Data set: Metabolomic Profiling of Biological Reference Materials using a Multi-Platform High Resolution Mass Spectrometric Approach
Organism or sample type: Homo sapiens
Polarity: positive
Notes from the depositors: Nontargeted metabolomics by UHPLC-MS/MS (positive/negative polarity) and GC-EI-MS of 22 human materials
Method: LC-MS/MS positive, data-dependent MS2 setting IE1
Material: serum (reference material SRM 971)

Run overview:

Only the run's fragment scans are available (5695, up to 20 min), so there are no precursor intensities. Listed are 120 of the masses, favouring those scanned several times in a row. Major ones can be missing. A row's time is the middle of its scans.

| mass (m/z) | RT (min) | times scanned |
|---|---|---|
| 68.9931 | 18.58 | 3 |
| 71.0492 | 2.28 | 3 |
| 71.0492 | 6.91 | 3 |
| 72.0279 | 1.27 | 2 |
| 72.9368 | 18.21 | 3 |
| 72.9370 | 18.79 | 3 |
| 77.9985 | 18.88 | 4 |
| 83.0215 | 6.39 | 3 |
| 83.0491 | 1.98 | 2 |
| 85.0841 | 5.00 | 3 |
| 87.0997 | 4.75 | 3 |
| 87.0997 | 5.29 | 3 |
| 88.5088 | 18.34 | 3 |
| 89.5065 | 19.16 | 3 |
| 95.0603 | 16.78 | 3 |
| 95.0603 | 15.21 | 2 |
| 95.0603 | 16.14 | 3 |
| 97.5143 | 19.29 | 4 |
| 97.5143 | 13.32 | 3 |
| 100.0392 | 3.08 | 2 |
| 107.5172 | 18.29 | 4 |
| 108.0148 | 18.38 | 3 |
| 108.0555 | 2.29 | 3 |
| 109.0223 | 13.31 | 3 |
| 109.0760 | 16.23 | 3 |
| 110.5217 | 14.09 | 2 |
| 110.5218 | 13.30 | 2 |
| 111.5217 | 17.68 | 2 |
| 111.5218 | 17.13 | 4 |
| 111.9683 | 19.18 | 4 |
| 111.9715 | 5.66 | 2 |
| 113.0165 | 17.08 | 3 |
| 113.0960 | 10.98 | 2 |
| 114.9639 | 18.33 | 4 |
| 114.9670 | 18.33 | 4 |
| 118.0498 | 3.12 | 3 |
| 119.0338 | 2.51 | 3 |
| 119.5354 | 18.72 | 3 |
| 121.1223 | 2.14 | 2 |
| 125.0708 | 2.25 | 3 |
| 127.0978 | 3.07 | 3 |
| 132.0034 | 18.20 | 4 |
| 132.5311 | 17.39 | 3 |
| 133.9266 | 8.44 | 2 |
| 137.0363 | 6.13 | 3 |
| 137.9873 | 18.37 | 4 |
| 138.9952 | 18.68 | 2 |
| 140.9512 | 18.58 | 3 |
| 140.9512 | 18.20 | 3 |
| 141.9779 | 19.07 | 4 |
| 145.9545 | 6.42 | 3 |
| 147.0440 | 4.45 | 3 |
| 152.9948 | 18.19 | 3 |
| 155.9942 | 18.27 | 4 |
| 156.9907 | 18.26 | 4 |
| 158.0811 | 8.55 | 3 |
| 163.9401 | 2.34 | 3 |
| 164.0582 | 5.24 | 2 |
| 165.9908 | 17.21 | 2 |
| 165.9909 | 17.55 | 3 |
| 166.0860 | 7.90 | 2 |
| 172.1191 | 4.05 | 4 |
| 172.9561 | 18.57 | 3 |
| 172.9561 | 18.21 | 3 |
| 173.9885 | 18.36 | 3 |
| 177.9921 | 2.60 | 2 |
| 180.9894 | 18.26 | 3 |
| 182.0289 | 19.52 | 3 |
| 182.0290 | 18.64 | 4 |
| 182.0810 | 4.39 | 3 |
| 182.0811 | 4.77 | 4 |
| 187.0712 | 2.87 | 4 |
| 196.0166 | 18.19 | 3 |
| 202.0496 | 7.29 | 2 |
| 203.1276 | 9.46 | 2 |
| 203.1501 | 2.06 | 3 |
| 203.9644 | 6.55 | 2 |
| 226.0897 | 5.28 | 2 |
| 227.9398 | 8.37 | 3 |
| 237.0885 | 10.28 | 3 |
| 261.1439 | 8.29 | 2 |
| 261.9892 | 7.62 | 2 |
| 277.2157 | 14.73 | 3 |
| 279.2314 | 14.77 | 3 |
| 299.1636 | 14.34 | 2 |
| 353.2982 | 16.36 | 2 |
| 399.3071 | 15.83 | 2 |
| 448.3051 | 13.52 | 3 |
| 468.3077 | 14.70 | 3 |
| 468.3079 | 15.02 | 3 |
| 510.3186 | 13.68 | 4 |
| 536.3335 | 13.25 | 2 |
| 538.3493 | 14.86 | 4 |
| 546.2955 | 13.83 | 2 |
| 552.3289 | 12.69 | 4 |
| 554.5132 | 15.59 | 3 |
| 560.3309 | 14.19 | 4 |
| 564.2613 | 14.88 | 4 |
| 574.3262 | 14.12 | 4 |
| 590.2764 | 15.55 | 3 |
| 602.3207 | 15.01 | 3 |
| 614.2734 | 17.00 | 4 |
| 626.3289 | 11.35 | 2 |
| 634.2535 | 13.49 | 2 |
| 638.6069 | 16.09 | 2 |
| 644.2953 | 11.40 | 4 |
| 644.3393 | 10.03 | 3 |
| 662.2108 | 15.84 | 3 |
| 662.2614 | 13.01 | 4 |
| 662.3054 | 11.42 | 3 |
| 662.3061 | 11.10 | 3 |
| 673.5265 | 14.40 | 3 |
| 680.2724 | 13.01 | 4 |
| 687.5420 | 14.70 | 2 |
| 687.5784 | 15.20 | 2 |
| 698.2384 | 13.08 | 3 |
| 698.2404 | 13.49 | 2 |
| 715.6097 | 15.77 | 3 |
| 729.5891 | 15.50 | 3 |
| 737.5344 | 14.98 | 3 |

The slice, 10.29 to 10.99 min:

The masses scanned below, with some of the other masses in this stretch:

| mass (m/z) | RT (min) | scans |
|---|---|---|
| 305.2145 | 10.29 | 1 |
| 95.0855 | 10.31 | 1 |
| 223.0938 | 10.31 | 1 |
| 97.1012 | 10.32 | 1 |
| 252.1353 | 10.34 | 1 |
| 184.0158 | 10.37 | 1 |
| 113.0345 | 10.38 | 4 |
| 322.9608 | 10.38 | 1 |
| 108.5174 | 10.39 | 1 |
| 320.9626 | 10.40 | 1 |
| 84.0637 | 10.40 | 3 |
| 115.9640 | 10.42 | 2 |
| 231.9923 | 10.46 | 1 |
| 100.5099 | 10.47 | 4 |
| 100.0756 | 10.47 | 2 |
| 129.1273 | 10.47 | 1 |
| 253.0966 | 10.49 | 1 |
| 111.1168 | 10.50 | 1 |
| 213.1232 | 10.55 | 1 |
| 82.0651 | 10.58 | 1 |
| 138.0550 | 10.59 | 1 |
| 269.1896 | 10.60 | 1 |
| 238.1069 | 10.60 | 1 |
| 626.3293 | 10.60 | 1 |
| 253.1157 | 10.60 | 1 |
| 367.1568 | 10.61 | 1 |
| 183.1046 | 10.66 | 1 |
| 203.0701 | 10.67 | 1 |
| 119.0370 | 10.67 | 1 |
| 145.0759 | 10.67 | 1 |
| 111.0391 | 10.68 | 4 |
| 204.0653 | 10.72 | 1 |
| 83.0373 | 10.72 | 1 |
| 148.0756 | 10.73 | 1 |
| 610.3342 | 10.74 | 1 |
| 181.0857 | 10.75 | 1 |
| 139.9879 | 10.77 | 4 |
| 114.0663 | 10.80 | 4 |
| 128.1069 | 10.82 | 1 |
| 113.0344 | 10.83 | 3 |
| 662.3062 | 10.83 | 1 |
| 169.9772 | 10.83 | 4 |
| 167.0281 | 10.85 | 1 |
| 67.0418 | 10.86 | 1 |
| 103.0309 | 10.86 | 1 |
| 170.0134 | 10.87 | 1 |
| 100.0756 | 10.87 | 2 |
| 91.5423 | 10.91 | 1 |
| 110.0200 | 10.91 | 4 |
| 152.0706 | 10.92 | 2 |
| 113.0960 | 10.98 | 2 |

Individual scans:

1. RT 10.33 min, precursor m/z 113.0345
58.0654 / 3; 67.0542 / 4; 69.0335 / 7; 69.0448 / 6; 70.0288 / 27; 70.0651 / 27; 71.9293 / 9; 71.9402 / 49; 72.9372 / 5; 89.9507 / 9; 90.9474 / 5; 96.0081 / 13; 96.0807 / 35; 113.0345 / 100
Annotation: Fragments: 96.0081 C4H2NO2+, 70.0288 C3H4NO+, 69.0448 C3H5N2+. [M+H]+ of C4H4N2O2; best candidate, uncertain: Uracil, O=c1cc[nH]c(=O)[nH]1.

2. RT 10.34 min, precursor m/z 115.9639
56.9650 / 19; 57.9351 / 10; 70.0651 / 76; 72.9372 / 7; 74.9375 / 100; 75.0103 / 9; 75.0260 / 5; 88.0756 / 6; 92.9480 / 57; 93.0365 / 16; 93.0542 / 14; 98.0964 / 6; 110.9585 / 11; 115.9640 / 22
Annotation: Likely nickel adduct ion: NiC2H4NO+. (p = 0.82)

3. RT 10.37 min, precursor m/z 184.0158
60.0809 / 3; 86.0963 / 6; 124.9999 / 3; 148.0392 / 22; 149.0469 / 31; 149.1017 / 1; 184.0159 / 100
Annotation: C8H7ClNO2+; most likely C8H6ClNO2 as [M+H]+. No structure assigned. (p = 0.84)

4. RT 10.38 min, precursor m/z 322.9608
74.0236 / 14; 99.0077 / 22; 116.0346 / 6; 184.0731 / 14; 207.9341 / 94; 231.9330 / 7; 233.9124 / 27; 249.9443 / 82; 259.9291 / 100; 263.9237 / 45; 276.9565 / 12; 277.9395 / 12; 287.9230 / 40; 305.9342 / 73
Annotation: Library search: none. No confident formula. Precursor loses NH3 to 305.9342, H2O + NH3 to 287.9230, CH3NO to 277.9395, CH2O2 to 276.9565. By mass alone: 116.0346 C4H6NO3+, 99.0077 C4H3O3+, 74.0236 C2H4NO2+.

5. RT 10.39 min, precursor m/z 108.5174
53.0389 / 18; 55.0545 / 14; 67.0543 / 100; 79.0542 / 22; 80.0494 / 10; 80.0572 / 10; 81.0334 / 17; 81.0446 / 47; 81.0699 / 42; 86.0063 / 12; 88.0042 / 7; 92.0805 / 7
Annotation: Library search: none. No confident formula.

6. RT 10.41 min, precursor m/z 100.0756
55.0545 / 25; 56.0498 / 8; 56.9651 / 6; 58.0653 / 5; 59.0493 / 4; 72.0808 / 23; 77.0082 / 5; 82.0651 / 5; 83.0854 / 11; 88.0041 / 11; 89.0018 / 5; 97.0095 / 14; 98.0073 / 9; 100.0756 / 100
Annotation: Fragment formulas: 82.0651 C5H8N+, 72.0808 C4H10N+, 59.0493 C3H7O+, 58.0653 C3H8N+, 56.0498 C3H6N+, 55.0545 C4H7+. Ion formula C5H10NO+; adduct and structure open.

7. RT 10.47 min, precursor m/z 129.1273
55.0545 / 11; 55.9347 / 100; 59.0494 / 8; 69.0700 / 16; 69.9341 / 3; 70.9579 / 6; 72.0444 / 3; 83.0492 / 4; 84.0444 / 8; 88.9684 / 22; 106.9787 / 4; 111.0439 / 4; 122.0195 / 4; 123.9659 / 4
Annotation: Fragment formulas: 69.0700 C5H9+, 59.0494 C3H7O+, 55.0545 C4H7+. C8H17O+; most likely C8H16O as [M+H]+. No structure assigned. Much of the strong signal is not assigned to this ion.

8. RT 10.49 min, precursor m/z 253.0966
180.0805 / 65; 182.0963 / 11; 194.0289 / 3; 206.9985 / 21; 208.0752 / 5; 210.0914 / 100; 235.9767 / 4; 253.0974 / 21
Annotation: Assigned ions: 210.0914 C14H12NO+, 182.0963 C13H12N+, 180.0805 C13H10N+. [M+H]+ of C15H12N2O2; probably Carbamazepine-10,11-epoxide, NC(=O)N1c2ccccc2C2OC2c2ccccc21 or a near isomer. (p = 0.76) Class: Benzazepines.

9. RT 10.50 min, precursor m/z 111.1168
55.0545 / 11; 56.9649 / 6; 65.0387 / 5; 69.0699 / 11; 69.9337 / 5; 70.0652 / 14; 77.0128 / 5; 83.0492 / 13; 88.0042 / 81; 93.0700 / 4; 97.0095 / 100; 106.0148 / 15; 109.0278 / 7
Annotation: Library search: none. No confident formula. Precursor loses C3H6 to 69.0699, C4H8 to 55.0545. By mass alone: 69.0699 C5H9+, 55.0545 C4H7+.

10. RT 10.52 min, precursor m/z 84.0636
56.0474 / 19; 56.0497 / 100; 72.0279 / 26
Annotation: C4H7N2+; most likely C4H6N2 as [M+H]+. No structure assigned. The selected precursor is its M+1 isotope peak. (p = 0.75)

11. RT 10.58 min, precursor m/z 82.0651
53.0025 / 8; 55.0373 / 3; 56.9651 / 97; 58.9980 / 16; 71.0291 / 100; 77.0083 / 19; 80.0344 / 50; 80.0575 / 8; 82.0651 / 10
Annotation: Ion formula C5H8N+; adduct and structure open. This ion alone may not settle the call. Much of the strong signal is not assigned to this ion.

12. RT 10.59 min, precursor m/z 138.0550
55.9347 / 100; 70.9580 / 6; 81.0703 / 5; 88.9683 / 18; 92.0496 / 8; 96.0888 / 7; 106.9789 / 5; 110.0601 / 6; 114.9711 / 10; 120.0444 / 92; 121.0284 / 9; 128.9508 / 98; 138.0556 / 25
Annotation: Ion formula C7H8NO2+; adduct and structure open. Much of the strong signal is not assigned to this ion.

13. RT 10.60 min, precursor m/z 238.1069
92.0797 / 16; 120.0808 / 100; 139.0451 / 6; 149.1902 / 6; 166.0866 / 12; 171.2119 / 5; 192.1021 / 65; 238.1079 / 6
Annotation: [M+H]+ of C12H15NO4; best candidate, uncertain: N-lactoyl-phenylalanine, CC(O)C(=O)NC(Cc1ccccc1)C(=O)O. (p = 0.59). Class: Carboxylic acids and derivatives.
Ranked candidates for C12H15NO4 [M+H]+:
  N-lactoyl-phenylalanine, CC(O)C(=O)NC(Cc1ccccc1)C(=O)O (59%)
  3-hydroxypropionyl phenylalanine, O=C(CCO)NC(Cc1ccccc1)C(=O)O (7%)
  other (34%)

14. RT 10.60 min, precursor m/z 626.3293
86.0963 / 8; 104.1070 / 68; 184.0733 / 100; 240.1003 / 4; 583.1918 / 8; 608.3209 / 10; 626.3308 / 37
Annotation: C28H53NO12P+; most likely C28H52NO12P as [M+H]+. No structure assigned. This scan alone may not settle the call. (p = 0.88)

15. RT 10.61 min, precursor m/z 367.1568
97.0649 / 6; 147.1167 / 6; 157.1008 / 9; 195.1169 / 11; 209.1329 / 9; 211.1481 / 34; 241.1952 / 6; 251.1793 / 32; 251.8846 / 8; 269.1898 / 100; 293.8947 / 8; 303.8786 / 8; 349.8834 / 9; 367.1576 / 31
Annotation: Assigned ions: 269.1898 C19H25O+, 211.1481 C16H19+, 195.1169 C15H15+. C19H27O5S+; most likely C19H26O5S as [M+H]+. No structure assigned. (p = 0.85).
Ranked candidates for C19H26O5S [M+H]+:
  CC12CCC(OS(=O)(=O)O)CC1=CCC1C2=CCC2(C)C(=O)CCC12 (36%)
  other (64%)

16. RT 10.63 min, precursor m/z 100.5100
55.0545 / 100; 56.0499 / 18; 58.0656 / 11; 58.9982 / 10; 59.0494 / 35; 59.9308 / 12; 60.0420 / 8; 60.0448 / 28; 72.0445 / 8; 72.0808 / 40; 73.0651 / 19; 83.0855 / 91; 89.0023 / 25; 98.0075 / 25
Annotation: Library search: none. No confident formula.

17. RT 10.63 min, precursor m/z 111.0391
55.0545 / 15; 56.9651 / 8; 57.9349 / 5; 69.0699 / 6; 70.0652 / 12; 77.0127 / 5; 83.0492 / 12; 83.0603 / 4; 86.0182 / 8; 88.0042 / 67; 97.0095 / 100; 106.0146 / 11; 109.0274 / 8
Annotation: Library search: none. No confident formula.

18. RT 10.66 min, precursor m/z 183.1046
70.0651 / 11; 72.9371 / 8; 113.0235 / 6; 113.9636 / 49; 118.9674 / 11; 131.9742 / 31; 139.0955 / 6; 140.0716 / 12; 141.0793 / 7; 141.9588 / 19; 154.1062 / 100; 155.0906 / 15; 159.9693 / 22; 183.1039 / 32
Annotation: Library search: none. No confident formula.

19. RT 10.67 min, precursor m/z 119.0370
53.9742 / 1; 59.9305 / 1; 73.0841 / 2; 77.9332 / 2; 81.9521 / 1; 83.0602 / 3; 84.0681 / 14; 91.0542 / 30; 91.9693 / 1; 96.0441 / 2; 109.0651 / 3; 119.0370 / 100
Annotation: Ion formula probably C4H8ClN2+.

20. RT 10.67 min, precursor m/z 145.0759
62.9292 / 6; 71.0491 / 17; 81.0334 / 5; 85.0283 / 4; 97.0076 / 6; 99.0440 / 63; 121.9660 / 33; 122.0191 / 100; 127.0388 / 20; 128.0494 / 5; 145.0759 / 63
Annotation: Ion formula C9H9N2+; adduct and structure open. May be an in-source fragment. Much of the strong signal is not assigned to this ion.

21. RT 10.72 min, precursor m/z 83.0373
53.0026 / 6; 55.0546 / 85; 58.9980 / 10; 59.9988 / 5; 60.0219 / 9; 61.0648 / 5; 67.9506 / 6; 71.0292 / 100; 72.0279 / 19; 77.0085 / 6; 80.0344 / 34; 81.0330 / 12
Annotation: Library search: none. No confident formula.

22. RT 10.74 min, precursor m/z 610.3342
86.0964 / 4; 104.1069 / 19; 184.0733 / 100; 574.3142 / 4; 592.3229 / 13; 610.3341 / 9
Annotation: Assigned ions: 592.3229 C28H51NO10P+, 184.0733 C5H15NO4P+, 104.1069 C5H14NO+, 86.0964 C5H12N+. C28H53NO11P+; most likely C28H52NO11P as [M+H]+. No structure assigned. (p = 0.70).
Ranked candidates for C28H52NO11P [M+H]+:
  CCCCCC(O)C=CC1OC(O)CC(O)C1CC=CCCCC(=O)OC(CO)COP(=O)([O-])OCC[N+](C)(C)C (in silico) (10%)
  other (90%)

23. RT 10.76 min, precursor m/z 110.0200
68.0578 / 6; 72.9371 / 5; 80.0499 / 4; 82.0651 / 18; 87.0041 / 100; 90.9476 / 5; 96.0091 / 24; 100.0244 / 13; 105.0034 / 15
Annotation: Likely inorganic or metal-containing ion. This scan alone may not settle the call. (p = 0.90)

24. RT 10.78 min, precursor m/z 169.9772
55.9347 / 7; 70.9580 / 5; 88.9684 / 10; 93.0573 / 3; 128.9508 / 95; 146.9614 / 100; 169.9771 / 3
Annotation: Likely inorganic or metal-containing ion. (p = 0.80)

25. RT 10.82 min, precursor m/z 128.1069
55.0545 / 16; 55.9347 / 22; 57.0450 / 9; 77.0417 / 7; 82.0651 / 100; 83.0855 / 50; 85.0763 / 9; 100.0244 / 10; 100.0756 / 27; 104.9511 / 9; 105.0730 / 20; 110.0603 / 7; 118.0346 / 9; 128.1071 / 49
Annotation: Ion formula C7H14NO+; adduct and structure open. This scan alone may not settle the call. (p = 0.97)

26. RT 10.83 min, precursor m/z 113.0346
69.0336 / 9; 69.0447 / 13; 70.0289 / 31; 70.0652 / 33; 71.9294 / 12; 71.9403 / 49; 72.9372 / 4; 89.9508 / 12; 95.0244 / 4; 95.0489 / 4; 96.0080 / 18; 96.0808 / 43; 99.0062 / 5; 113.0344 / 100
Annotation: Fragment formulas: 96.0080 C4H2NO2+, 70.0289 C3H4NO+. C4H5N2O2+; most likely C4H4N2O2 as [M+H]+. No structure assigned.

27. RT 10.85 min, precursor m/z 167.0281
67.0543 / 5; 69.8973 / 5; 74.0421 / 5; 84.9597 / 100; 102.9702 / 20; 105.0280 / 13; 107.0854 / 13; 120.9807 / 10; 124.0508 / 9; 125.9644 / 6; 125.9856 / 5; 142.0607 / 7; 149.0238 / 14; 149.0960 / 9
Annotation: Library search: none. No confident formula. By mass alone: 67.0543 C5H7+.

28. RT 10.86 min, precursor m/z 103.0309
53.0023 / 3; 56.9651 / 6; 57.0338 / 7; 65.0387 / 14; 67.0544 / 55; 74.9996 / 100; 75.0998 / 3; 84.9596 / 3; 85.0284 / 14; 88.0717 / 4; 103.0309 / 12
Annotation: Fragment formulas: 74.9996 C3H4Cl+, 67.0544 C5H7+. Ion formula probably C5H8Cl+. (p = 0.51).
Ranked candidates for C5H7Cl [M+H]+:
  1-chloropenta-1,3-diene, CC=CC=CCl (16%)
  chloromethylidenecyclobutane, ClC=C1CCC1 (7%)
  other (77%)

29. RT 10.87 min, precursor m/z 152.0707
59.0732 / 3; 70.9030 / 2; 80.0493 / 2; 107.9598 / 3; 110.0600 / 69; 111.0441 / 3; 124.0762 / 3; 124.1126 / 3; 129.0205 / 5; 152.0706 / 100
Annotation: Fragments: 111.0441 C6H7O2+, 110.0600 C6H8NO+. [M+H]+ of C8H9NO2, probably Acetaminophen, CC(=O)Nc1ccc(O)cc1. (p = 0.71).
Ranked candidates for C8H9NO2 [M+H]+:
  Acetaminophen, CC(=O)Nc1ccc(O)cc1 (71%)
  other (29%)

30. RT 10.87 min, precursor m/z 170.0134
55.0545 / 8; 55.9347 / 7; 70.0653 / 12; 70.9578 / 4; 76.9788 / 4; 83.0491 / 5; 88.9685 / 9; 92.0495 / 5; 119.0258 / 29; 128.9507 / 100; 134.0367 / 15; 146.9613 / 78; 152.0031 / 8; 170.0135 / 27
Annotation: Likely iron adduct ion: FeC5H10N2O+. (p = 0.81)

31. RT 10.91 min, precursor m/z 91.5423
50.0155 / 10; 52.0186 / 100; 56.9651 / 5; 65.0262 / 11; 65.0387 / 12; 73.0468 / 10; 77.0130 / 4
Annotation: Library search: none. No confident formula.

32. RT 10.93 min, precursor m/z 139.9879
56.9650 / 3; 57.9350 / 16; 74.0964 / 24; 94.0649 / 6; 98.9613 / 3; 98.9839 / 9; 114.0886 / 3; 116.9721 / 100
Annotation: Likely inorganic or metal-containing ion. (p = 0.80)

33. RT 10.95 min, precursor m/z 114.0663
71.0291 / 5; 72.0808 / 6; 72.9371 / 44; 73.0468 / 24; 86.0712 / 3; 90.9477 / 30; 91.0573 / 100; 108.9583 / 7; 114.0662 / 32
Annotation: Ion formula probably C4H8N3O+. The call may need more than this one scan. Much of the strong signal is not assigned to this ion.

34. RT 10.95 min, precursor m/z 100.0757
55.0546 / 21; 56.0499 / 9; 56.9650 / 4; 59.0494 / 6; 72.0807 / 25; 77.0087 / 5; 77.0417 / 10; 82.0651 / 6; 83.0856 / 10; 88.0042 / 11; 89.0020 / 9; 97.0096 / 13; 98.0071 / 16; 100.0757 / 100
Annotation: Assigned product ions: 82.0651 C5H8N+, 72.0807 C4H10N+, 59.0494 C3H7O+, 56.0499 C3H6N+, 55.0546 C4H7+. Ion formula C5H10NO+; adduct and structure open.

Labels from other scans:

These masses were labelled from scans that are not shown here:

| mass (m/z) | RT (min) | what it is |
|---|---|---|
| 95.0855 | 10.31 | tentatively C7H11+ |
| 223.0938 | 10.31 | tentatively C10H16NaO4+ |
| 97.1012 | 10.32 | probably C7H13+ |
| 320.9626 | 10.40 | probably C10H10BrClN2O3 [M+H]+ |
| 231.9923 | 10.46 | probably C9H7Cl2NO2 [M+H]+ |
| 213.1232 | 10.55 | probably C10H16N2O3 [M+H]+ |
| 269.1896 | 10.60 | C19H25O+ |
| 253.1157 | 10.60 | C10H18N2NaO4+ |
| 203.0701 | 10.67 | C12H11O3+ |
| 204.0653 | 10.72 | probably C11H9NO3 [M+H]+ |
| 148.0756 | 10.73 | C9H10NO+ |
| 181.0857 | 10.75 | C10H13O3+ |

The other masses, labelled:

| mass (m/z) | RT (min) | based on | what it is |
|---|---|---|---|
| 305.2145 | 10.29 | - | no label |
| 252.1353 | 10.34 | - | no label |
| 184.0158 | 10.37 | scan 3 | probably C8H6ClNO2 [M+H]+ |
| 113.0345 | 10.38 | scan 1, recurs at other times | tentatively Uracil, C4H4N2O2 [M+H]+ (perhaps background, or a peak's tail) |
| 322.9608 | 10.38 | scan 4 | no label |
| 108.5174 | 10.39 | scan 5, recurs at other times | no label (perhaps background, or a peak's tail) |
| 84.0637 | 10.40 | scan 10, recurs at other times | perhaps an isotope peak of C4H7N2+ (perhaps background, or a peak's tail) |
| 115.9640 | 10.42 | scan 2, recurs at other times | probably a nickel adduct ion (perhaps background, or a peak's tail) |
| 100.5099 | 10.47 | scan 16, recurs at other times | no label (perhaps background, or a peak's tail) |
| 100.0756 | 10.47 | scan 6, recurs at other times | probably C5H10NO+ (perhaps background, or a peak's tail) |
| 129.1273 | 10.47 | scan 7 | probably C8H16O [M+H]+ (the spectrum may be mixed) |
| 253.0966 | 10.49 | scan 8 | likely Carbamazepine-10,11-epoxide or an isomer, C15H12N2O2 [M+H]+ |
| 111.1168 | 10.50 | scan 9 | no label |
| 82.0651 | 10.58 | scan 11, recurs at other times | probably C5H8N+ (the spectrum may be mixed) (perhaps background, or a peak's tail) |
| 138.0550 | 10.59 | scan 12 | probably C7H8NO2+ (the spectrum may be mixed) |
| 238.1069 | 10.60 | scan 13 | tentatively N-lactoyl-phenylalanine, C12H15NO4 [M+H]+ |
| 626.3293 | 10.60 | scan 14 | probably C28H52NO12P [M+H]+ |
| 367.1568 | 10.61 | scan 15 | probably C19H26O5S [M+H]+ |
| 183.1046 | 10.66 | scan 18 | no label |
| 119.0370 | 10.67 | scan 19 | tentatively C4H8ClN2+ |
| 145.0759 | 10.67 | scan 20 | probably C9H9N2+ (the spectrum may be mixed) |
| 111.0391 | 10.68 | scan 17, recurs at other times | no label (perhaps background, or a peak's tail) |
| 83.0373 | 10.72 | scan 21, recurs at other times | no label (perhaps background, or a peak's tail) |
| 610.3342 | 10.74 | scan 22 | probably C28H52NO11P [M+H]+ |
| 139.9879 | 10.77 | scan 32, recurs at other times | probably an inorganic or metal-containing ion (perhaps background, or a peak's tail) |
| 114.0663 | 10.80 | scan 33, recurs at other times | tentatively C4H8N3O+ (the spectrum may be mixed) (perhaps background, or a peak's tail) |
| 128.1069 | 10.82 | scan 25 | probably C7H14NO+ |
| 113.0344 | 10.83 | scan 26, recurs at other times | probably C4H4N2O2 [M+H]+ (perhaps background, or a peak's tail) |
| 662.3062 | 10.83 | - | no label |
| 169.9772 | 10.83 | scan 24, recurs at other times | probably an inorganic or metal-containing ion (perhaps background, or a peak's tail) |
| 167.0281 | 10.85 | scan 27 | no label |
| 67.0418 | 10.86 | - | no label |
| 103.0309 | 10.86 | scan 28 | tentatively C5H8Cl+ |
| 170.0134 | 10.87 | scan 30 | probably an iron adduct ion |
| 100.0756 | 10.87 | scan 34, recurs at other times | probably C5H10NO+ (perhaps background, or a peak's tail) |
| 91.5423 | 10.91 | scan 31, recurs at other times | no label (perhaps background, or a peak's tail) |
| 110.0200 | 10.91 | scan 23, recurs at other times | probably an inorganic or metal-containing ion (perhaps background, or a peak's tail) |
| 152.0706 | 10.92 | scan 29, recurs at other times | likely Acetaminophen, C8H9NO2 [M+H]+ (perhaps background, or a peak's tail) |
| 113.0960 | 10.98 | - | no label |